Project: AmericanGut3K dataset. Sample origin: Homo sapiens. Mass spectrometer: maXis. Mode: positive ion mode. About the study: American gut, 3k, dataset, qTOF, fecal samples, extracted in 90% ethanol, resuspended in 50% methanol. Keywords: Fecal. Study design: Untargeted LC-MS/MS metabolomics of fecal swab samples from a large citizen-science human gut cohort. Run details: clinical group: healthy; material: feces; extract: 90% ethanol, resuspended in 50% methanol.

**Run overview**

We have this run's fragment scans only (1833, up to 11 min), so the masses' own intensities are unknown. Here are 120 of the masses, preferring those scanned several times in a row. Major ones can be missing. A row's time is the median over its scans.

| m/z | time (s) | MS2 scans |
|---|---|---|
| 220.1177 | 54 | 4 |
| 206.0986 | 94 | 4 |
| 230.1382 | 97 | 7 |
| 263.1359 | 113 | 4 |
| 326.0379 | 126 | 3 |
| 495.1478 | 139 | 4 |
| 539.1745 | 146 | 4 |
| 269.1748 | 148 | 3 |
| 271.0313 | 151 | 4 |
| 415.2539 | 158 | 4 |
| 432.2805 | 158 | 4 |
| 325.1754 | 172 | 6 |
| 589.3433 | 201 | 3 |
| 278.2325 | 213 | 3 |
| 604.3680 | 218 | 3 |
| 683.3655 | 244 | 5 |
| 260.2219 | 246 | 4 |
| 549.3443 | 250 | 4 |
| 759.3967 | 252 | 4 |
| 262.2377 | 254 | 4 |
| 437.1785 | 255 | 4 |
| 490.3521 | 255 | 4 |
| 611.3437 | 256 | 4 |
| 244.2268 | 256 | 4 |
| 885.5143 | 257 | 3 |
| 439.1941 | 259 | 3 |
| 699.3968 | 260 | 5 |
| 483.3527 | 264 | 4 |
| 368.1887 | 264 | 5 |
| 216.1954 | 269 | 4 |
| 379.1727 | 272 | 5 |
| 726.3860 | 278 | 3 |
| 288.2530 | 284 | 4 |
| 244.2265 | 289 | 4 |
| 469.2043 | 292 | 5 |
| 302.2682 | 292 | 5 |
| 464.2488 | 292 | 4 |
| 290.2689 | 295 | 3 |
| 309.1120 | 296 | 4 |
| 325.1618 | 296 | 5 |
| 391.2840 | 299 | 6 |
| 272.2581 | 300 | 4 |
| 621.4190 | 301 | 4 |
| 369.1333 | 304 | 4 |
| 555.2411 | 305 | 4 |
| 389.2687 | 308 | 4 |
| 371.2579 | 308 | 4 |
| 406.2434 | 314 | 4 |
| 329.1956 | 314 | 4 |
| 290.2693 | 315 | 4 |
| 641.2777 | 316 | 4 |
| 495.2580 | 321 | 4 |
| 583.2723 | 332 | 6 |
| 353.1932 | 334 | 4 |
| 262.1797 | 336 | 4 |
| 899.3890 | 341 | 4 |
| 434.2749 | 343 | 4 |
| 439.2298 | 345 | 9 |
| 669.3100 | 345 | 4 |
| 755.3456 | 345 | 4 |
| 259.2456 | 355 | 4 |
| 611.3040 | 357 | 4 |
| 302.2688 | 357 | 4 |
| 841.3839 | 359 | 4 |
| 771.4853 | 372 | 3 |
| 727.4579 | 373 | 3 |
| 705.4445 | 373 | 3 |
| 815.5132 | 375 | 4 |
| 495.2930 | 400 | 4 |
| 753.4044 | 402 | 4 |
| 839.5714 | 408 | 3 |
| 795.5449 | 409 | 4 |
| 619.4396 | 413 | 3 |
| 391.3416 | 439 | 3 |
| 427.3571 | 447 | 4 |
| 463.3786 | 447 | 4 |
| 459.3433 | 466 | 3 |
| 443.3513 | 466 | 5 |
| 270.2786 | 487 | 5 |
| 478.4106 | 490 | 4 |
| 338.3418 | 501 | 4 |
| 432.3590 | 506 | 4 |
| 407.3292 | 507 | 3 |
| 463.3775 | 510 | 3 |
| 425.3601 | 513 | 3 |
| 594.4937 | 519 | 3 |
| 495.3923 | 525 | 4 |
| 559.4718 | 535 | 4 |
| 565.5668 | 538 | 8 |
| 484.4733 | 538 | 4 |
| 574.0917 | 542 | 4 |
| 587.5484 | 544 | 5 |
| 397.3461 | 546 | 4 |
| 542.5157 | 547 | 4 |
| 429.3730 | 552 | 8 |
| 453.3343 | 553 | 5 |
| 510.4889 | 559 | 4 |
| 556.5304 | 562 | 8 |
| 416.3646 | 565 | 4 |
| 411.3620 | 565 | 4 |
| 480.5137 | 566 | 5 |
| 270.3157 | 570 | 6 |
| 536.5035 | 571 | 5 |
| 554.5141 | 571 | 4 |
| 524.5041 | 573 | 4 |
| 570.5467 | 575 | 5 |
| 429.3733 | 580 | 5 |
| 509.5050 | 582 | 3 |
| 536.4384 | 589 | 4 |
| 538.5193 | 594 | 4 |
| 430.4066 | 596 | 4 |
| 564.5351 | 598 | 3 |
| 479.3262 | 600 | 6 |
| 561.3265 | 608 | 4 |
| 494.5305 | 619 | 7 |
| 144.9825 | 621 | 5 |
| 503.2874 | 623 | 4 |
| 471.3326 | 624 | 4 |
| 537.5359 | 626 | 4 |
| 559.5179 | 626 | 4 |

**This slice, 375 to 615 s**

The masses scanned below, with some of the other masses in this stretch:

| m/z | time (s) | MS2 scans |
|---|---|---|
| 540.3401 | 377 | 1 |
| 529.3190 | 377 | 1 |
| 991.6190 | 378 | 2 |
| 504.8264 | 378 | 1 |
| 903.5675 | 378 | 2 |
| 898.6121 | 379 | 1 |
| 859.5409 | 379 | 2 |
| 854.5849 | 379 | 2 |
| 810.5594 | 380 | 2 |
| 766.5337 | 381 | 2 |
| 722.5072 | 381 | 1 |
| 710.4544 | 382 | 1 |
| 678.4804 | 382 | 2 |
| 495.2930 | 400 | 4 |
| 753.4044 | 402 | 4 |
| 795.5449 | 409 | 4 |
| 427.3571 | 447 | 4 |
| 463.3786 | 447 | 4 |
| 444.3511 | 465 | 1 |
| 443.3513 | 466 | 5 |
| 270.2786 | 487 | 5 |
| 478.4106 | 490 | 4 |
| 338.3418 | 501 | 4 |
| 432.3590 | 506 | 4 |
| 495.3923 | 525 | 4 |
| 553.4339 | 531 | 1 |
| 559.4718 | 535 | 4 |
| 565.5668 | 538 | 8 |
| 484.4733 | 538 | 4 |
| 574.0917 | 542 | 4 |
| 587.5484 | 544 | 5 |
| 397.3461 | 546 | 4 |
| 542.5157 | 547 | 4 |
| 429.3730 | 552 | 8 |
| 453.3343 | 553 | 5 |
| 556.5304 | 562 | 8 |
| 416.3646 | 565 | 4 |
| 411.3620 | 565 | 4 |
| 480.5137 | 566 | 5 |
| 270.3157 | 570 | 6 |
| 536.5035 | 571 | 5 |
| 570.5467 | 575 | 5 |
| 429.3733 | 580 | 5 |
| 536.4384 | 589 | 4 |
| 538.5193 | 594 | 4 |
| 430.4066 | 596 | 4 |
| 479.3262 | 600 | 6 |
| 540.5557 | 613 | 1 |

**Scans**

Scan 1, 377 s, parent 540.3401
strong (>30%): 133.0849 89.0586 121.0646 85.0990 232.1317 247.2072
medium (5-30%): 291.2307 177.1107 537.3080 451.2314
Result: Fragments with one fitting formula: 121.0646 C8H9O+, 89.0586 C4H9O2+. Possible markers: 89.0586 (polyethylene glycol unit).

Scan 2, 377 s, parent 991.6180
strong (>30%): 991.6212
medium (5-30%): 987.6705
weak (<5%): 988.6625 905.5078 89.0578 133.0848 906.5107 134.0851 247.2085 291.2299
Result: Tentative composition C49H92NaO18+. Another ion of the same compound would help confirm this.

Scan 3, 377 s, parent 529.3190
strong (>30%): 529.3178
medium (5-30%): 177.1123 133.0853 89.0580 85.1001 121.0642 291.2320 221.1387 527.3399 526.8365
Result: Fragments with one fitting formula: 85.1001 C6H13+.

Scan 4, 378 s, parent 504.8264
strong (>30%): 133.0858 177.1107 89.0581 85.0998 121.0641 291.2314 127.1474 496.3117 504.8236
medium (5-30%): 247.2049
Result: Fragments with one fitting formula: 133.0858 C6H13O3+, 127.1474 C9H19+. Possible markers: 133.0858 (polyethylene glycol unit).

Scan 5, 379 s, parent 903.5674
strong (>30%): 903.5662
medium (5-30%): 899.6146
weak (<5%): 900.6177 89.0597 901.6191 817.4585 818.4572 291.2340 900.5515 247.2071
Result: Tentative composition C45H84NaO16+. Another ion of the same compound would help confirm this.

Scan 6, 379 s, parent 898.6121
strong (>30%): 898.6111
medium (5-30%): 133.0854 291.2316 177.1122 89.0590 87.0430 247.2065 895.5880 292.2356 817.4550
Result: [M+NH4]+ of C45H84O16; a weak lead is CCCCCCCCCc1ccc(OCCOCCOCCOCCOCCOCCOCCOCCOCCOCCOCCOCCOCCOCCOCCO)cc1 or something close to it. (p = 0.50).
Candidates for C45H84O16 [M+NH4]+, with the chance of each: CCCCCCCCCc1ccc(OCCOCCOCCOCCOCCOCCOCCOCCOCCOCCOCCOCCOCCOCCOCCO)cc1 19%; CCCCCCC(C)(C)c1ccc(OCCOCCOCCOCCOCCOCCOCCOCCOCCOCCOCCOCCOCCOCCOCCO)cc1 11%; something else 70%
Annotated peaks: 898.6111 C45H88NO16+ (precursor); 291.2316 C19H31O2+; 177.1122 C8H17O4+; 133.0854 C6H13O3+; 89.0590 C4H9O2+; 87.0430 C4H7O2+

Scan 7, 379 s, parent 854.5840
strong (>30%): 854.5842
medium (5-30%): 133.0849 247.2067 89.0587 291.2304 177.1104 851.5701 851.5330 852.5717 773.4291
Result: Tentative composition C43H84NO15+. A better scan would help confirm this.

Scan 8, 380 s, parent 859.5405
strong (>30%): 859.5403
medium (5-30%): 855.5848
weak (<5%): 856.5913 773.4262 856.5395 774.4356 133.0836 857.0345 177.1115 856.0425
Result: Tentative composition C43H80NaO15+.

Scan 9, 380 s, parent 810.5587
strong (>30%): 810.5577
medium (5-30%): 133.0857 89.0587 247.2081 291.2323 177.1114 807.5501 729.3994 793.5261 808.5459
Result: Tentative composition C41H80NO14+. A better scan would help confirm this.

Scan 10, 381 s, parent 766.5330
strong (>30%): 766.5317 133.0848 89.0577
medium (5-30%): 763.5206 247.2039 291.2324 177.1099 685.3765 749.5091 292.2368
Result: Tentative composition C39H76NO13+.

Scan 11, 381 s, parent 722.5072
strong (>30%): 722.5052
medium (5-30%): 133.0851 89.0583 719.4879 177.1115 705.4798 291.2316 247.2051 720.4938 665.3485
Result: Tentatively CCCCCCCCCc1ccc(OCCOCCOCCOCCOCCOCCOCCOCCOCCOCCOCCO)cc1 (C37H68O12, [M+NH4]+). (p = 0.65).
Candidates for C37H68O12 [M+NH4]+, with the chance of each: CCCCCCCCCc1ccc(OCCOCCOCCOCCOCCOCCOCCOCCOCCOCCOCCO)cc1 65%; something else 35%
Annotated peaks: 722.5052 C37H72NO12+ (precursor); 705.4798 C37H69O12+ (loss of NH3); 291.2316 C19H31O2+; 247.2051 C17H27O+; 177.1115 C8H17O4+; 133.0851 C6H13O3+

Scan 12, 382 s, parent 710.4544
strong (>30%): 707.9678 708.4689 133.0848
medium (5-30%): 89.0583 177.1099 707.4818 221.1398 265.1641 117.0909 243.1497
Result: Fragments with one fitting formula: 117.0909 C6H13O2+.

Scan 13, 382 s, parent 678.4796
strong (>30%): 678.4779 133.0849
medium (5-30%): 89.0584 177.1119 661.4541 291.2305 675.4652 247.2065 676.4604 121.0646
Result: Tentative composition C35H68NO11+. (p = 0.78).
Annotated peaks: 678.4779 C35H68NO11+ (precursor); 661.4541 C35H65O11+ (loss of NH3); 291.2305 C19H31O2+; 177.1119 C8H17O4+; 133.0849 C6H13O3+; 121.0646 C8H9O+; 89.0584 C4H9O2+

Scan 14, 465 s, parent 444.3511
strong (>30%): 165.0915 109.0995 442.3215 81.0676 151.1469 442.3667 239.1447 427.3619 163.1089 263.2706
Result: Fragments with one fitting formula: 165.0915 C10H13O2+, 151.1469 C11H19+.

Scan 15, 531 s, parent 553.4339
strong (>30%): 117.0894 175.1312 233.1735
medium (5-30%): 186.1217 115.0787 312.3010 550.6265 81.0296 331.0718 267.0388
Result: Not annotated.

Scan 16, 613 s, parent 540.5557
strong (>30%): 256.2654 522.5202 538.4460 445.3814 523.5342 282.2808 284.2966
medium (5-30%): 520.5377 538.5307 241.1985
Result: Not annotated.

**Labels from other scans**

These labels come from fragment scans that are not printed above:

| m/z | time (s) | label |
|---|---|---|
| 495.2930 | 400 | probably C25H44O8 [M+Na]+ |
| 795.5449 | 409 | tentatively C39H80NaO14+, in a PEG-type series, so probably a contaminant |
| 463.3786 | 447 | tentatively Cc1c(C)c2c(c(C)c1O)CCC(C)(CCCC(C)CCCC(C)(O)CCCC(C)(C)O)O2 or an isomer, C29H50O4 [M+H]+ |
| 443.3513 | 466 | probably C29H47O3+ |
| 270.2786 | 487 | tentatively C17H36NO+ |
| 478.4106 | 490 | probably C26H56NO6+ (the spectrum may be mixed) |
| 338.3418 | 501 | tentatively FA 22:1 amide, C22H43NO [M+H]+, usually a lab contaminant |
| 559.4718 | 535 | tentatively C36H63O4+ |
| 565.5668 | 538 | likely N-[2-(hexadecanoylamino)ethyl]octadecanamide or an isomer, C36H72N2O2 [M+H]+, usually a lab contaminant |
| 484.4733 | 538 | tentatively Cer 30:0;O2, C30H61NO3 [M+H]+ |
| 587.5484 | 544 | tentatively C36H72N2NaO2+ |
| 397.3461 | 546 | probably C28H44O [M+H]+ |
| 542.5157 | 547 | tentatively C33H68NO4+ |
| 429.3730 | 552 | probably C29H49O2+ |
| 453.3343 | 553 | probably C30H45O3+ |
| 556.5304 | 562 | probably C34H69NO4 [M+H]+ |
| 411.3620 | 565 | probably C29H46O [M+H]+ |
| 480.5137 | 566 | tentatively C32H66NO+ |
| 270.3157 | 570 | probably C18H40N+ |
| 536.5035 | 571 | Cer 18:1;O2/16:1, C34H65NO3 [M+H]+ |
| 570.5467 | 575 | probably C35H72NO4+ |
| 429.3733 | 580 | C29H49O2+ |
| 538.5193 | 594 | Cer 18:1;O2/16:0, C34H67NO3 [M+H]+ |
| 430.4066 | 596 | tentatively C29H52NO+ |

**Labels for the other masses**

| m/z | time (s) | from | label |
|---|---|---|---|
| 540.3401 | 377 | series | probably a PEG-type polymer or detergent, one of a series with steps of C2H4O |
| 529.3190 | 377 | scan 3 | no label |
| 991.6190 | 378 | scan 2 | tentatively C49H92NaO18+, in a PEG-type series, so probably a contaminant |
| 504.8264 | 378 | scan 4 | no label |
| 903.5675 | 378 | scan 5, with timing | probably [M+Na]+ of the molecule that gives 898.6121 (C45H84O16), usually a lab contaminant |
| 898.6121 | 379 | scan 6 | tentatively CCCCCCCCCc1ccc(OCCOCCOCCOCCOCCOCCOCCOCCOCCOCCOCCOCCOCCOCCOCCO)cc1 or an isomer, C45H84O16 [M+NH4]+, usually a lab contaminant |
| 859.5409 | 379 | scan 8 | tentatively C43H80NaO15+, in a PEG-type series, so probably a contaminant |
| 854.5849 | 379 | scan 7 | tentatively C43H84NO15+, in a PEG-type series, so probably a contaminant |
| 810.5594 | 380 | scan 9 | tentatively C41H80NO14+, in a PEG-type series, so probably a contaminant |
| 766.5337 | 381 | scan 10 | tentatively C39H76NO13+, in a PEG-type series, so probably a contaminant |
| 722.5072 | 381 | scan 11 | tentatively CCCCCCCCCc1ccc(OCCOCCOCCOCCOCCOCCOCCOCCOCCOCCOCCO)cc1, C37H68O12 [M+NH4]+, usually a lab contaminant |
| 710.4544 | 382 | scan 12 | no label |
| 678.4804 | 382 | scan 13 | tentatively C35H68NO11+, in a PEG-type series, so probably a contaminant |
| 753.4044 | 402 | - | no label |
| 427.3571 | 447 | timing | probably [M+H-2H2O]+ of the molecule that gives 463.3786 (C29H50O4) |
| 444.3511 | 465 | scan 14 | no label |
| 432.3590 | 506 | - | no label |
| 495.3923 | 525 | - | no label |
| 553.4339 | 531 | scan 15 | no label |
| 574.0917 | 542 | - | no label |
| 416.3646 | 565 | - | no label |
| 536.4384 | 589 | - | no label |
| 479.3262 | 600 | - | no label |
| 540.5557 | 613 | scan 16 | no label |

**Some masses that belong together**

- At 379 s, 2 masses probably come from one molecule, tentatively CCCCCCCCCc1ccc(OCCOCCOCCOCCOCCOCCOCCOCCOCCOCCOCCOCCOCCOCCOCCO)cc1 or an isomer (C45H84O16), usually a lab contaminant: 898.6121 [M+NH4]+ and 903.5675 [M+Na]+.
- At 447 s, 2 masses probably come from one molecule, tentatively Cc1c(C)c2c(c(C)c1O)CCC(C)(CCCC(C)CCCC(C)(O)CCCC(C)(C)O)O2 or an isomer (C29H50O4): 463.3786 [M+H]+ and 427.3571 [M+H-2H2O]+.